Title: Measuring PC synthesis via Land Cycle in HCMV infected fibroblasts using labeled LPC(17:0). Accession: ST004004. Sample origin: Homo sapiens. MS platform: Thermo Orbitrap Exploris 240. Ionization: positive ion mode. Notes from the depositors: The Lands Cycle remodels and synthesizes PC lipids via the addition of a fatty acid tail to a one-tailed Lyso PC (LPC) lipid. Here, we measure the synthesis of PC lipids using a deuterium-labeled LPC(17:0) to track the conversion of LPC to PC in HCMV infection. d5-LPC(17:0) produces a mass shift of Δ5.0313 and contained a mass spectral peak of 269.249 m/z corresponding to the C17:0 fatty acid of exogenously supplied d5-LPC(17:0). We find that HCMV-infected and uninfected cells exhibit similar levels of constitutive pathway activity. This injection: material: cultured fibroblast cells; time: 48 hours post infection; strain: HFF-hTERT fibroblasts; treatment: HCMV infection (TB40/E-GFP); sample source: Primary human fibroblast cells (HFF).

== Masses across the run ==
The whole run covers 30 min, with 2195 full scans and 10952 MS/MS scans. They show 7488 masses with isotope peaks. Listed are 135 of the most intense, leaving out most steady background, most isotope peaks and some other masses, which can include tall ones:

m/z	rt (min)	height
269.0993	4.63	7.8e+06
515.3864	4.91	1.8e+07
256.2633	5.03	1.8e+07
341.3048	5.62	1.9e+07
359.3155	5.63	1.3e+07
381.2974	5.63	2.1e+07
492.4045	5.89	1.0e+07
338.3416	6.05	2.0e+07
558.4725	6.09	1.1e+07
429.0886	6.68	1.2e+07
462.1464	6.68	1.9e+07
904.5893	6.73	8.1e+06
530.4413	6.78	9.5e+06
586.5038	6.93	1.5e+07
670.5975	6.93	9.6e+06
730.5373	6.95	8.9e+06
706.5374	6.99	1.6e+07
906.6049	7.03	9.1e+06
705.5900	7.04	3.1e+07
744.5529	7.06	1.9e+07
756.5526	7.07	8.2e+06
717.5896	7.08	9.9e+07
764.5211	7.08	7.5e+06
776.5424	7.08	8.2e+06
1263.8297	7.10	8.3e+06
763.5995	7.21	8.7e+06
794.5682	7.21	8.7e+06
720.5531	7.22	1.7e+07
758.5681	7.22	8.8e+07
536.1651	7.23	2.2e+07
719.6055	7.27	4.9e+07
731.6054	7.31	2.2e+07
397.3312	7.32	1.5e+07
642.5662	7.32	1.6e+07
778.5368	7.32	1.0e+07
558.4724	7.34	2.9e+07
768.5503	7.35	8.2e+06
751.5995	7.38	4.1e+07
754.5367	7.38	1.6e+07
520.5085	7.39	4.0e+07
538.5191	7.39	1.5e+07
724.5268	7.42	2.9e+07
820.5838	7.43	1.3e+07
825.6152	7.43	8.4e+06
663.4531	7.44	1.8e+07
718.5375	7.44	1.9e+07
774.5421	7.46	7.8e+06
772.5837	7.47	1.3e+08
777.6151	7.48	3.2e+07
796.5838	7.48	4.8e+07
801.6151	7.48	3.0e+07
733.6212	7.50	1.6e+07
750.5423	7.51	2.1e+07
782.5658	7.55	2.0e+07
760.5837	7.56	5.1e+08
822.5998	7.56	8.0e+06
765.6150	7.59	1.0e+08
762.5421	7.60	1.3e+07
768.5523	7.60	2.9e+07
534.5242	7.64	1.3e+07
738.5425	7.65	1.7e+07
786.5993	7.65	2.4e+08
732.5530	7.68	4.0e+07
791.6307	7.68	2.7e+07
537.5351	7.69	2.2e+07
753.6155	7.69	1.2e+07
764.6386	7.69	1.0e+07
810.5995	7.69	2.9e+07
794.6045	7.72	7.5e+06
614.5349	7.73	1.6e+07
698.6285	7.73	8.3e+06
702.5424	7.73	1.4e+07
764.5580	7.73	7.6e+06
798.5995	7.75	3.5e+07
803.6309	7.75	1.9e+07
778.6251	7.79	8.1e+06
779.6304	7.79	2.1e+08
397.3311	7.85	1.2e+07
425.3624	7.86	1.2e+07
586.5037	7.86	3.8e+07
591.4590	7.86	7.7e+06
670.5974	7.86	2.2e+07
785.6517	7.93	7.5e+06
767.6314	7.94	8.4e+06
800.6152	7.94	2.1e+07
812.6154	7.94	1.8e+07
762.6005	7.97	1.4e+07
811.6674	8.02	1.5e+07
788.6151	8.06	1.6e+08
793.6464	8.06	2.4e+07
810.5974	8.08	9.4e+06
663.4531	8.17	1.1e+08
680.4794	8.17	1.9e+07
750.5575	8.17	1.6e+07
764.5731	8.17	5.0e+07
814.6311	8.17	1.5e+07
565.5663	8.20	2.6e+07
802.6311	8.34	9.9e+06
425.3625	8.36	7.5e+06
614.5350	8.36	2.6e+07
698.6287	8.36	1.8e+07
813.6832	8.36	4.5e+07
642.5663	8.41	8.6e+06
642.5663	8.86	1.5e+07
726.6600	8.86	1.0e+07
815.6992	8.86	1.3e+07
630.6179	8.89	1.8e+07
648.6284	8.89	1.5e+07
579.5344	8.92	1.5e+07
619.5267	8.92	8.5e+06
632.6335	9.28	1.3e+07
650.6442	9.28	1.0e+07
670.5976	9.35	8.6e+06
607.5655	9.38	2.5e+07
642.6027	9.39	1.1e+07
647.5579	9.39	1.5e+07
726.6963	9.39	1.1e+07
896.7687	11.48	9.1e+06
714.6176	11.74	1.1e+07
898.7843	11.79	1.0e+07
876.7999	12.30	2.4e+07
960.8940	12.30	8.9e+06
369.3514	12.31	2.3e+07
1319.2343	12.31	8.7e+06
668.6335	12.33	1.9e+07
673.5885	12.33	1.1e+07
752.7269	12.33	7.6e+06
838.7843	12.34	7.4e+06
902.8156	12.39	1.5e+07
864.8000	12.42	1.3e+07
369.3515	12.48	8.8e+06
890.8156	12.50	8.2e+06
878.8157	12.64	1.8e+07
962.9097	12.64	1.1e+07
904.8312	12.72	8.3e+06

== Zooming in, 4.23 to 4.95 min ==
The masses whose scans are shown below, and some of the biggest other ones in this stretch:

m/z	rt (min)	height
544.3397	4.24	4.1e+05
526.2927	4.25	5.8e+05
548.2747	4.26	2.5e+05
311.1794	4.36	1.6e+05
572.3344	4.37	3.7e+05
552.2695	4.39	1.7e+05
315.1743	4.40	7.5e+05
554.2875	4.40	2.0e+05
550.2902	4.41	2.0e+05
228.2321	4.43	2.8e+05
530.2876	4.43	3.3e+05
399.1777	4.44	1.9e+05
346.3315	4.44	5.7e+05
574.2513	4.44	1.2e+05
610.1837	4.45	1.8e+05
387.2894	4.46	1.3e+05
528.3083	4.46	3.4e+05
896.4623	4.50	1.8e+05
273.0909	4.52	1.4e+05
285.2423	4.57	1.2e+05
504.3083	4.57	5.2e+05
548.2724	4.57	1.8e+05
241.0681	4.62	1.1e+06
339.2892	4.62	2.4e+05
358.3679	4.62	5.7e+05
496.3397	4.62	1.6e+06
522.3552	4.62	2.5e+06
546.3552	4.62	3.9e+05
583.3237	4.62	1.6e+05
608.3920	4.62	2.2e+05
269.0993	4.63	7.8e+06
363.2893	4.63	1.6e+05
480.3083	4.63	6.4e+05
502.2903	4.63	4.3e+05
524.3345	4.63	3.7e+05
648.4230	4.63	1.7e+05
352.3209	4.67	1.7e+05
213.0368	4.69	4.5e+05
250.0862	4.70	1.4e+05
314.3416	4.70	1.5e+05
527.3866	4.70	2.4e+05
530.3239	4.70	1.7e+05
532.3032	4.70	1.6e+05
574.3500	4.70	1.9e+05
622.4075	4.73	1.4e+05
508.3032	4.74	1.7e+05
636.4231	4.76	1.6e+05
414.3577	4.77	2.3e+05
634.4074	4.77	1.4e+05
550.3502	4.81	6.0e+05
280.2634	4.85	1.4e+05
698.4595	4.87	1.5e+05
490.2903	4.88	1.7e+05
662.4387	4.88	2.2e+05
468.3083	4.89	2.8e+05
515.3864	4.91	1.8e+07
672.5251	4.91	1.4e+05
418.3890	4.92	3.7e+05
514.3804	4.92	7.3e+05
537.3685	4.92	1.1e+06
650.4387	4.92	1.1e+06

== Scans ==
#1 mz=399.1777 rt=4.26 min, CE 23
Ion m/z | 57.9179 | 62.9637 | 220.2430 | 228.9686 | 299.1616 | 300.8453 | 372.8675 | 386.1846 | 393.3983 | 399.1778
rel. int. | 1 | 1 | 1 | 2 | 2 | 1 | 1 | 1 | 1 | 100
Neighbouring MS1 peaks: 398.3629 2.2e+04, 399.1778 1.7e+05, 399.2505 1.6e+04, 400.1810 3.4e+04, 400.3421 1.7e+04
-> Tentative composition C21H28NaO6+. A better scan would help confirm this.

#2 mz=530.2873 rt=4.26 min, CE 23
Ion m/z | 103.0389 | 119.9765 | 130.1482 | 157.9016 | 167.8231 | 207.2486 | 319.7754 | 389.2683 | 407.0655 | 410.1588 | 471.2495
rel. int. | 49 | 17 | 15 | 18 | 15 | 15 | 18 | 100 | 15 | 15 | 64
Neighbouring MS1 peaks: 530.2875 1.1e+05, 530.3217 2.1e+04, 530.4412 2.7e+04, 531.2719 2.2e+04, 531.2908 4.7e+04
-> Tentative composition C26H45NO8P+. A better scan would help confirm this.
Annotated peaks:
471.2495 C24H40O7P+
389.2683 C24H37O4+
103.0389 C4H7O3+

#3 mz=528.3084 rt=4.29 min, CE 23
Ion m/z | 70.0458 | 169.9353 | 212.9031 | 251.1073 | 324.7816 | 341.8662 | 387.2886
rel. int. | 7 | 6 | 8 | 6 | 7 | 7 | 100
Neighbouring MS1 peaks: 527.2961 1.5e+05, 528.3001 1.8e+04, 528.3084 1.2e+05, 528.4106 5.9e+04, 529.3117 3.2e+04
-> lysophosphatidylethanolamine; LPE 22:5; C27H46NO7P; [M+H]+.
Annotated peaks:
387.2886 C25H39O3+
251.1073 C17H15O2+

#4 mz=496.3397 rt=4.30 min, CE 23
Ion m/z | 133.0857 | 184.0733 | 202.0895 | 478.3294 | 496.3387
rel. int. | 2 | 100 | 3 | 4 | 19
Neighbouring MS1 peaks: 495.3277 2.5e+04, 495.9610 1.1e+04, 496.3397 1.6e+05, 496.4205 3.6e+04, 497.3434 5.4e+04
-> Ion formula C24H51NO7P+; adduct and structure open. Class: Glycerophospholipids.
Annotated peaks:
496.3387 C24H51NO7P+ precursor
184.0733 C5H15NO4P+

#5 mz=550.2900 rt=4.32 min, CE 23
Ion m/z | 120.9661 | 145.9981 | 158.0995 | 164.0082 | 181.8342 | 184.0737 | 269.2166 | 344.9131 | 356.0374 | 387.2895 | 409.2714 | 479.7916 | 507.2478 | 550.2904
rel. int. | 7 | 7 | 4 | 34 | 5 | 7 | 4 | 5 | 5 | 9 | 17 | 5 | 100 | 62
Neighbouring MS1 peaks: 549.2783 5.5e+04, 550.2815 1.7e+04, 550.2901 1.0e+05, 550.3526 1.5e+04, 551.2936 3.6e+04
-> Comes out with scan 3, and together they fit one molecule, C27H46NO7P, as [M+H]+ there and [M+Na]+ here. That would make the ion C27H46NNaO7P+.
Annotated peaks:
550.2904 C27H46NNaO7P+ precursor
507.2478 C25H41NaO7P+
387.2895 C25H39O3+
164.0082 C2H8NNaO4P+
145.9981 C2H6NNaO3P+

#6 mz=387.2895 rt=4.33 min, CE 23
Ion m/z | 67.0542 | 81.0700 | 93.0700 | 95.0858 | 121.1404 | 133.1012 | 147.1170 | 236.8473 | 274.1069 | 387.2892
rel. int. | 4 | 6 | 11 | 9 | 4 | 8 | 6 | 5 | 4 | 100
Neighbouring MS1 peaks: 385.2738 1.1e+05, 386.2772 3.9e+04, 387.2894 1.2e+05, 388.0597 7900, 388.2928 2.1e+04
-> Tentative composition C25H39O3+.
Possible structures for C25H38O3 [M+H]+ (probability):
CCCC(=O)OC1CCC2(C)C(CCC3C4CC=C(C(C)=O)C4(C)CCC32)C1: 14%
something else: 86%
Annotated peaks:
387.2892 C25H39O3+ precursor
147.1170 C11H15+
133.1012 C10H13+
95.0858 C7H11+
93.0700 C7H9+
81.0700 C6H9+
67.0542 C5H7+

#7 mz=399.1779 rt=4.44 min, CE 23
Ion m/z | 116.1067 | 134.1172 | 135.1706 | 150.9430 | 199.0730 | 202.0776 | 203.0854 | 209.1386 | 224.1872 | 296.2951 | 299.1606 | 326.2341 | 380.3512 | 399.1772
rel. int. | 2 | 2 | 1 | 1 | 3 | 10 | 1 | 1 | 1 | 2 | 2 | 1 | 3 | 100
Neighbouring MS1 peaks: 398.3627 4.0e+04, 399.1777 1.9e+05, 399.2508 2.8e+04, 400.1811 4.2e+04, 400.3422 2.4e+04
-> Tentative composition C21H28NaO6+. A better scan would help confirm this.

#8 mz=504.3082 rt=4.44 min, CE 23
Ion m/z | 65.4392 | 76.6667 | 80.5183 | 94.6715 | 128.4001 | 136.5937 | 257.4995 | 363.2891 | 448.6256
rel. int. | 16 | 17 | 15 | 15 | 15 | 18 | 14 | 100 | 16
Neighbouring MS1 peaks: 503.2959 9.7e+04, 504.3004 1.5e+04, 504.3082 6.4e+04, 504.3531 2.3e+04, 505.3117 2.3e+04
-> Tentative composition C25H47NO7P+. A better scan would help confirm this. Some main peaks are unassigned, so the spectrum may be mixed.

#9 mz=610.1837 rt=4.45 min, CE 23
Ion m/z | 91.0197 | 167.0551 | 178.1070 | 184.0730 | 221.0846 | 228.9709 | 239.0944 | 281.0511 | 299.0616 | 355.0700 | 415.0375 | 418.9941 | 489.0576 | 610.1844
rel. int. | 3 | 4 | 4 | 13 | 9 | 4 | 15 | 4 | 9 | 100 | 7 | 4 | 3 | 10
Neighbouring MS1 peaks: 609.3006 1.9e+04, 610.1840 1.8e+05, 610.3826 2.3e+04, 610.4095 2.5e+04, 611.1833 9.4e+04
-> Reads as siloxane background ion.

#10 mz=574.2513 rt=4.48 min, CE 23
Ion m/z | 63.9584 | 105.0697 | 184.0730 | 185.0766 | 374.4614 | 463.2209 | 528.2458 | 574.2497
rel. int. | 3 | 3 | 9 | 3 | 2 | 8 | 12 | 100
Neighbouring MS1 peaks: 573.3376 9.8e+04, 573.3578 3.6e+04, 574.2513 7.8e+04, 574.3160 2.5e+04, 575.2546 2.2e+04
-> This mass peaks at the same time as that of scan 2, and together they fit one molecule, C26H44NO8P, as [M+H]+ there and [M+2Na-H]+ here. Going by this scan only: Formula candidates: C30H37N3NaO7+, score 0.50. The first would be C30H37N3O7 as [M+Na]+. Under C30H37N3NaO7+: fragments: 528.2458 C29H35N3NaO5+, 463.2209 C25H32N2NaO5+, 105.0697 C8H9+. Mass differences fit CH2O2 to 528.2458.

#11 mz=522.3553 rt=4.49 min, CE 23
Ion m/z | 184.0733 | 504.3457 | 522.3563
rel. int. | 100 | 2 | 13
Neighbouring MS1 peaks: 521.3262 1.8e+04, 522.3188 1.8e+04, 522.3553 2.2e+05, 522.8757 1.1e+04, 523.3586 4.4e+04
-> Ion formula C26H53NO7P+; adduct and structure open. Class: Glycerophospholipids.
Annotated peaks:
522.3563 C26H53NO7P+ precursor
184.0733 C5H15NO4P+

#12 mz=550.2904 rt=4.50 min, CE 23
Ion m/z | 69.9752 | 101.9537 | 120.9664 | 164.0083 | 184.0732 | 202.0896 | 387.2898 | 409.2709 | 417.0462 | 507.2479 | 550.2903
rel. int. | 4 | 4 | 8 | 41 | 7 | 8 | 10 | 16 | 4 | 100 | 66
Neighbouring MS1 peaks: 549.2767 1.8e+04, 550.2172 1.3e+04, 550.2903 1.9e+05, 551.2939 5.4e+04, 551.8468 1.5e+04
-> This mass peaks at the same time as that of scan 3, and the two masses fit one molecule, C27H46NO7P, as [M+H]+ there and [M+Na]+ here. So this ion is probably C27H46NNaO7P+.
Annotated peaks:
550.2903 C27H46NNaO7P+ precursor
507.2479 C25H41NaO7P+
409.2709 C25H38NaO3+
387.2898 C25H39O3+
164.0083 C2H8NNaO4P+

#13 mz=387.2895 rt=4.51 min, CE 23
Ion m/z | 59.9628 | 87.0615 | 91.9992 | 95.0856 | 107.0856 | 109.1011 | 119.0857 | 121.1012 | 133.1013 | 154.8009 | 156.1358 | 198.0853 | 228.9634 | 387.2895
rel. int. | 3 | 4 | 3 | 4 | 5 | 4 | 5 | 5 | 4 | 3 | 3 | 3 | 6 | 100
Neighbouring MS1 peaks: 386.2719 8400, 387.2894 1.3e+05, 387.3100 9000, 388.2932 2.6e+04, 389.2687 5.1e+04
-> Tentative composition C25H39O3+. A better scan would help confirm this.
Possible structures for C25H38O3 [M+H]+ (probability):
COC1(C2CCC3C4C(=O)C=C5CC(O)CCC5(C)C4CCC32C)CCCC1: 14%
CCC=CCC=CCC=CCCCCCCCC(=O)C1C(=O)CC(C)CC1=O: 5%
something else: 81%
Annotated peaks:
387.2895 C25H39O3+ precursor
133.1013 C10H13+
121.1012 C9H13+
119.0857 C9H11+
109.1011 C8H13+
107.0856 C8H11+
95.0856 C7H11+

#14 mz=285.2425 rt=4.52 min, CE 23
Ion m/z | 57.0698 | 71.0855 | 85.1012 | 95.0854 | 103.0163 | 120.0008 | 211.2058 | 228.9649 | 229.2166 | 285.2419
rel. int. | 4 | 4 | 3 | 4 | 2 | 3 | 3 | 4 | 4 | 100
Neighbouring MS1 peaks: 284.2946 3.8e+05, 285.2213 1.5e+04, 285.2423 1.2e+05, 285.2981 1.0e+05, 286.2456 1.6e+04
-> Ion formula C17H33O3+; adduct and structure open.
Annotated peaks:
285.2419 C17H33O3+ precursor
229.2166 C14H29O2+
211.2058 C14H27O+
95.0854 C7H11+
85.1012 C6H13+
71.0855 C5H11+
57.0698 C4H9+

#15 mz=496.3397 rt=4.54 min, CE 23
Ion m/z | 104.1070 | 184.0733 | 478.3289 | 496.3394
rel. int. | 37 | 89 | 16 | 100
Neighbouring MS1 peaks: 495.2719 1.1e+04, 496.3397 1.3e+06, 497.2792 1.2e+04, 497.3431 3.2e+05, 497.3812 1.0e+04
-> Ion formula C24H51NO7P+; adduct and structure open. Class: Glycerophospholipids.
Annotated peaks:
496.3394 C24H51NO7P+ precursor
478.3289 C24H49NO6P+
184.0733 C5H15NO4P+
104.1070 C5H14NO+

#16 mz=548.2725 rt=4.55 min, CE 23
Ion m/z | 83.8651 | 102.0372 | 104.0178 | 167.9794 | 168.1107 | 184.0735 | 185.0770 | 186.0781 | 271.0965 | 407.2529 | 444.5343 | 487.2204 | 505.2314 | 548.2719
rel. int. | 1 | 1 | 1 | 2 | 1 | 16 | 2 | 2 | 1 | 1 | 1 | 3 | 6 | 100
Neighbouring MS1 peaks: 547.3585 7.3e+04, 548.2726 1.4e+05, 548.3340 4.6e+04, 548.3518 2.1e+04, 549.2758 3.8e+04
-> Ion formula C27H44NNaO7P+; adduct and structure open. Class: Glycerophospholipids.
Annotated peaks:
548.2719 C27H44NNaO7P+ precursor
505.2314 C25H39NaO7P+
487.2204 C25H37NaO6P+
271.0965 C16H15O4+

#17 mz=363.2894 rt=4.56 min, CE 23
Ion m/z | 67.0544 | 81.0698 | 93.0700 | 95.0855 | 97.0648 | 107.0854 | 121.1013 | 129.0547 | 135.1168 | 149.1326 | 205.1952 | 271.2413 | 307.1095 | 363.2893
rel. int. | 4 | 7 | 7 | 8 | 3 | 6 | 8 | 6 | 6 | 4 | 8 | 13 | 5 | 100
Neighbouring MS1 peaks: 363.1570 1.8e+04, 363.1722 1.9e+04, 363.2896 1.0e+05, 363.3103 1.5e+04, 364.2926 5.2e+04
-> Tentative composition C23H39O3+.
Annotated peaks:
363.2893 C23H39O3+ precursor
271.2413 C20H31+
205.1952 C15H25+
149.1326 C11H17+
135.1168 C10H15+
129.0547 C6H9O3+
121.1013 C9H13+
107.0854 C8H11+
97.0648 C6H9O+
95.0855 C7H11+
93.0700 C7H9+
81.0698 C6H9+
67.0544 C5H7+

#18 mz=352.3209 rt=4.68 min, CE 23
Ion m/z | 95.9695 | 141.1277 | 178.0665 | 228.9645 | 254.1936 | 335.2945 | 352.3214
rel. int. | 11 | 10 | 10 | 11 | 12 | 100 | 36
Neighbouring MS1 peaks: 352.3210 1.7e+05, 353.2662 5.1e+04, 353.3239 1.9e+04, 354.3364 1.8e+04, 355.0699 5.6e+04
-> Tentative composition C22H42NO2+.
Annotated peaks:
352.3214 C22H42NO2+ precursor
335.2945 C22H39O2+
141.1277 C9H17O+

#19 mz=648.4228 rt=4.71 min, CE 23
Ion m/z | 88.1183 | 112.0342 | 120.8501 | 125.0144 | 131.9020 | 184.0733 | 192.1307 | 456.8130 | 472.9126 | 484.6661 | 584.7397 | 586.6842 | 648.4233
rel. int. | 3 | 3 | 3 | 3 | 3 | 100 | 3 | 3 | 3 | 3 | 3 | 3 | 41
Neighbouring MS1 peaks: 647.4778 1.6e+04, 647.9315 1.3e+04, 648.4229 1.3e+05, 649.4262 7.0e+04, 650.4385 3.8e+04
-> Tentative composition C33H63NO9P+.
Annotated peaks:
648.4233 C33H63NO9P+ precursor
184.0733 C5H15NO4P+

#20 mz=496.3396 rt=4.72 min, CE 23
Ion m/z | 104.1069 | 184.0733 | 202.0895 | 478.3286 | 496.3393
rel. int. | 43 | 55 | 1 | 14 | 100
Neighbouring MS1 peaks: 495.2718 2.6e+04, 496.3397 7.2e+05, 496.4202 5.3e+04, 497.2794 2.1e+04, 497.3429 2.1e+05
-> lysophosphatidylcholine; LPC 16:0; C24H50NO7P; [M+H]+.
Annotated peaks:
496.3393 C24H51NO7P+ precursor
478.3286 C24H49NO6P+
184.0733 C5H15NO4P+
104.1069 C5H14NO+

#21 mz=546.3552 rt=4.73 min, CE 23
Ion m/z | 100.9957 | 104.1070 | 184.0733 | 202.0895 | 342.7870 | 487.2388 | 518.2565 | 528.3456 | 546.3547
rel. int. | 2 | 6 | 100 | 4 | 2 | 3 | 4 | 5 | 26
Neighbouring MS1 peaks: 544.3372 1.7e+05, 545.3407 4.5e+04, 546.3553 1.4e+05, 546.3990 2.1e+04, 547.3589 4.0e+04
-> [M+H]+ of LPC 20:3, C28H52NO7P (rule-based lipid annotation).
Annotated peaks:
546.3547 C28H53NO7P+ precursor
528.3456 C28H51NO6P+
184.0733 C5H15NO4P+
104.1070 C5H14NO+

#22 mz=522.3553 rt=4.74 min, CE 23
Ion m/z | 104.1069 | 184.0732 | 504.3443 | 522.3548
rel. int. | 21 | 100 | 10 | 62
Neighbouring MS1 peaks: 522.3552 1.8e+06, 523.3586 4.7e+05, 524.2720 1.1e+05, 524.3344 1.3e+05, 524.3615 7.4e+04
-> Ion formula C26H53NO7P+; adduct and structure open. Class: Glycerophospholipids.
Annotated peaks:
522.3548 C26H53NO7P+ precursor
504.3443 C26H51NO6P+
184.0732 C5H15NO4P+
104.1069 C5H14NO+

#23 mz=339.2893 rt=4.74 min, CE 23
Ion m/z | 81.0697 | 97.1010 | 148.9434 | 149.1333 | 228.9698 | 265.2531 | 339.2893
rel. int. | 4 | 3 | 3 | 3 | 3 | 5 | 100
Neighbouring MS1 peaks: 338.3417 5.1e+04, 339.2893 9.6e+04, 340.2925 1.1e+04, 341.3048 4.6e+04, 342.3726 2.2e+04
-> Ion formula C21H39O3+; adduct and structure open. May be an in-source fragment.
Annotated peaks:
339.2893 C21H39O3+ precursor
265.2531 C18H33O+
149.1333 C11H17+
97.1010 C7H13+
81.0697 C6H9+

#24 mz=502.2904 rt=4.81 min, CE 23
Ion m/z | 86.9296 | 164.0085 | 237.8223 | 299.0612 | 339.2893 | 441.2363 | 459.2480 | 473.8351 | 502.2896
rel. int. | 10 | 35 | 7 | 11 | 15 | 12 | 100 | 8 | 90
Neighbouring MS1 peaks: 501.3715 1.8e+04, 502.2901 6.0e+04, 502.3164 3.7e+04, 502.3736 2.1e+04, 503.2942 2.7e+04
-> Ion C23H46NNaO7P+, likely [M+Na]+ of C23H46NO7P; structure open. Class: Glycerophospholipids. The spectrum may be mixed.
Annotated peaks:
502.2896 C23H46NNaO7P+ precursor
459.2480 C21H41NaO7P+
441.2363 C21H39NaO6P+
339.2893 C21H39O3+
164.0085 C2H8NNaO4P+

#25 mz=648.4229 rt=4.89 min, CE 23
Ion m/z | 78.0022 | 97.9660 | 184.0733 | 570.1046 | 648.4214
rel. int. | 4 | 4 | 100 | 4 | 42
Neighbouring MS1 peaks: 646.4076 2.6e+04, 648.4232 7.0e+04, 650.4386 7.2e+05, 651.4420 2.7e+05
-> Ion C33H63NO9P+, likely [M+H-H2O]+ of C33H64NO10P; structure open.
Annotated peaks:
648.4214 C33H63NO9P+ precursor
184.0733 C5H15NO4P+

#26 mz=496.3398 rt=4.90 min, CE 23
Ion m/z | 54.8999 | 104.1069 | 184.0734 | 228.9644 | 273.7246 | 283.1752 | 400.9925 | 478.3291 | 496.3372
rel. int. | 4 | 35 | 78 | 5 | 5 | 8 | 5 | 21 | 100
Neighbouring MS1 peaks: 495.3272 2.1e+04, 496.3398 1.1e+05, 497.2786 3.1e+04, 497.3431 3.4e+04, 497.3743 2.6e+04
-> lysophosphatidylcholine; LPC 16:0; C24H50NO7P; [M+H]+.
Annotated peaks:
496.3372 C24H51NO7P+ precursor
478.3291 C24H49NO6P+
184.0734 C5H15NO4P+
104.1069 C5H14NO+

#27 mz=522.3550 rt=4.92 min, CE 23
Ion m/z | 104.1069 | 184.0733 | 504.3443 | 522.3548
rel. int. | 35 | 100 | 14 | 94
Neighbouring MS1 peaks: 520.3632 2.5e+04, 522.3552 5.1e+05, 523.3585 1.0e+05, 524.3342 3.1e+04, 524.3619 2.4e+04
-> [M+H]+ of LPC 18:1, C26H52NO7P (rule-based lipid annotation).
Annotated peaks:
522.3548 C26H53NO7P+ precursor
504.3443 C26H51NO6P+
184.0733 C5H15NO4P+
104.1069 C5H14NO+

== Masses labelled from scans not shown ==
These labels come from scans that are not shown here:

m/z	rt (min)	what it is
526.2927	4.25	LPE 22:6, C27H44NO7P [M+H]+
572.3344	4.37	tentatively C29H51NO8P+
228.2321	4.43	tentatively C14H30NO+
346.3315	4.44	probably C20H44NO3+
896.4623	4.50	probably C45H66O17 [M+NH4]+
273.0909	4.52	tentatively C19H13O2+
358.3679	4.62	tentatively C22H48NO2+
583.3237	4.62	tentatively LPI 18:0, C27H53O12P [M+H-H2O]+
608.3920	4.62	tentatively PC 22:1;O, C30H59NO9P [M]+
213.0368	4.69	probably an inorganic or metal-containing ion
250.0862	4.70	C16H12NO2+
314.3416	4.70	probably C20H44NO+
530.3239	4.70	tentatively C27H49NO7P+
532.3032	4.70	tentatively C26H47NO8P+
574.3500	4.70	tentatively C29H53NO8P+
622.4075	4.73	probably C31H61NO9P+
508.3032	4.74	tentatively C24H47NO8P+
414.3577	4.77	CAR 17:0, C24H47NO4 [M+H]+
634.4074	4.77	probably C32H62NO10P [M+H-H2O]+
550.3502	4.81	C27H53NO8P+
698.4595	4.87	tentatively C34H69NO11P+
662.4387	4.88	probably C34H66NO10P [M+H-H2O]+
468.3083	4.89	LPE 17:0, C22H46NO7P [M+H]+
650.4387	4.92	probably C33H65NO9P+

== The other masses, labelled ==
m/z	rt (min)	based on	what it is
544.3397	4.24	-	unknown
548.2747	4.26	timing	probably [M+Na]+ of the molecule that gives 526.2927 (LPE 22:6)
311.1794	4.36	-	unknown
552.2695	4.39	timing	probably [M+Na]+ of the molecule that gives 530.2876 (tentatively C26H44NO8P)
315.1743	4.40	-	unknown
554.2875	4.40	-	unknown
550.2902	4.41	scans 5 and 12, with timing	probably [M+Na]+ of the molecule that gives 528.3083 (LPE 22:5)
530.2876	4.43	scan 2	tentatively C26H45NO8P+, which with 552.2695 and 574.2513 fits [M+H]+ of C26H44NO8P
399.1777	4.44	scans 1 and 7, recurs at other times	tentatively C21H28NaO6+ (perhaps background, or a peak's tail)
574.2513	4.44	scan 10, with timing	probably [M+2Na-H]+ of the molecule that gives 530.2876 (tentatively C26H44NO8P)
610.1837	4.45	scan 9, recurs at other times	probably a siloxane background ion (perhaps background, or a peak's tail)
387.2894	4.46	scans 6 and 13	tentatively C25H39O3+
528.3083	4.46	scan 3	LPE 22:5, C27H46NO7P [M+H]+
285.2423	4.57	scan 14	C17H33O3+
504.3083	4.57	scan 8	tentatively C25H47NO7P+ (the spectrum may be mixed)
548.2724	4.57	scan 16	C27H44NNaO7P+
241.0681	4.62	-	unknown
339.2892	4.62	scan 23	C21H39O3+
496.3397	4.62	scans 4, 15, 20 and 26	LPC 16:0, C24H50NO7P [M+H]+
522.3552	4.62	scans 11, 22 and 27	LPC 18:1, C26H52NO7P [M+H]+
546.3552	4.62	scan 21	LPC 20:3, C28H52NO7P [M+H]+
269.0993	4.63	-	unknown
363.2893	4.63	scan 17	tentatively C23H39O3+
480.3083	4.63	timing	probably [M+H]+ of the molecule that gives 502.2903 (C23H46NO7P)
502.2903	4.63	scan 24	probably C23H46NO7P [M+Na]+ (the spectrum may be mixed)
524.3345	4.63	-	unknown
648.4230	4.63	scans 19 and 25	probably C33H64NO10P [M+H-H2O]+
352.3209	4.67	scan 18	tentatively C22H42NO2+
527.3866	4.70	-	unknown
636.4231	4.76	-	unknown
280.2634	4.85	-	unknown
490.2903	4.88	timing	probably [M+Na]+ of the molecule that gives 468.3083 (LPE 17:0)
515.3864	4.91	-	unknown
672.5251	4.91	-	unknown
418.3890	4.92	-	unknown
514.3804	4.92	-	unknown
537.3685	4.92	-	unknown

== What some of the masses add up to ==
- At 4.25 min, 2 masses probably come from one molecule, LPE 22:6 (C27H44NO7P): 526.2927 [M+H]+ and 548.2747 [M+Na]+.
- At 4.43 min, 3 masses probably come from one molecule, C26H44NO8P: 530.2876 [M+H]+, 552.2695 [M+Na]+ and 574.2513 [M+2Na-H]+.
- At 4.46 min, 2 masses probably come from one molecule, LPE 22:5 (C27H46NO7P): 528.3083 [M+H]+ and 550.2902 [M+Na]+.
- At 4.63 min, 2 masses probably come from one molecule, C23H46NO7P: 502.2903 [M+Na]+ and 480.3083 [M+H]+.
- At 4.89 min, 2 masses probably come from one molecule, LPE 17:0 (C22H46NO7P): 468.3083 [M+H]+ and 490.2903 [M+Na]+.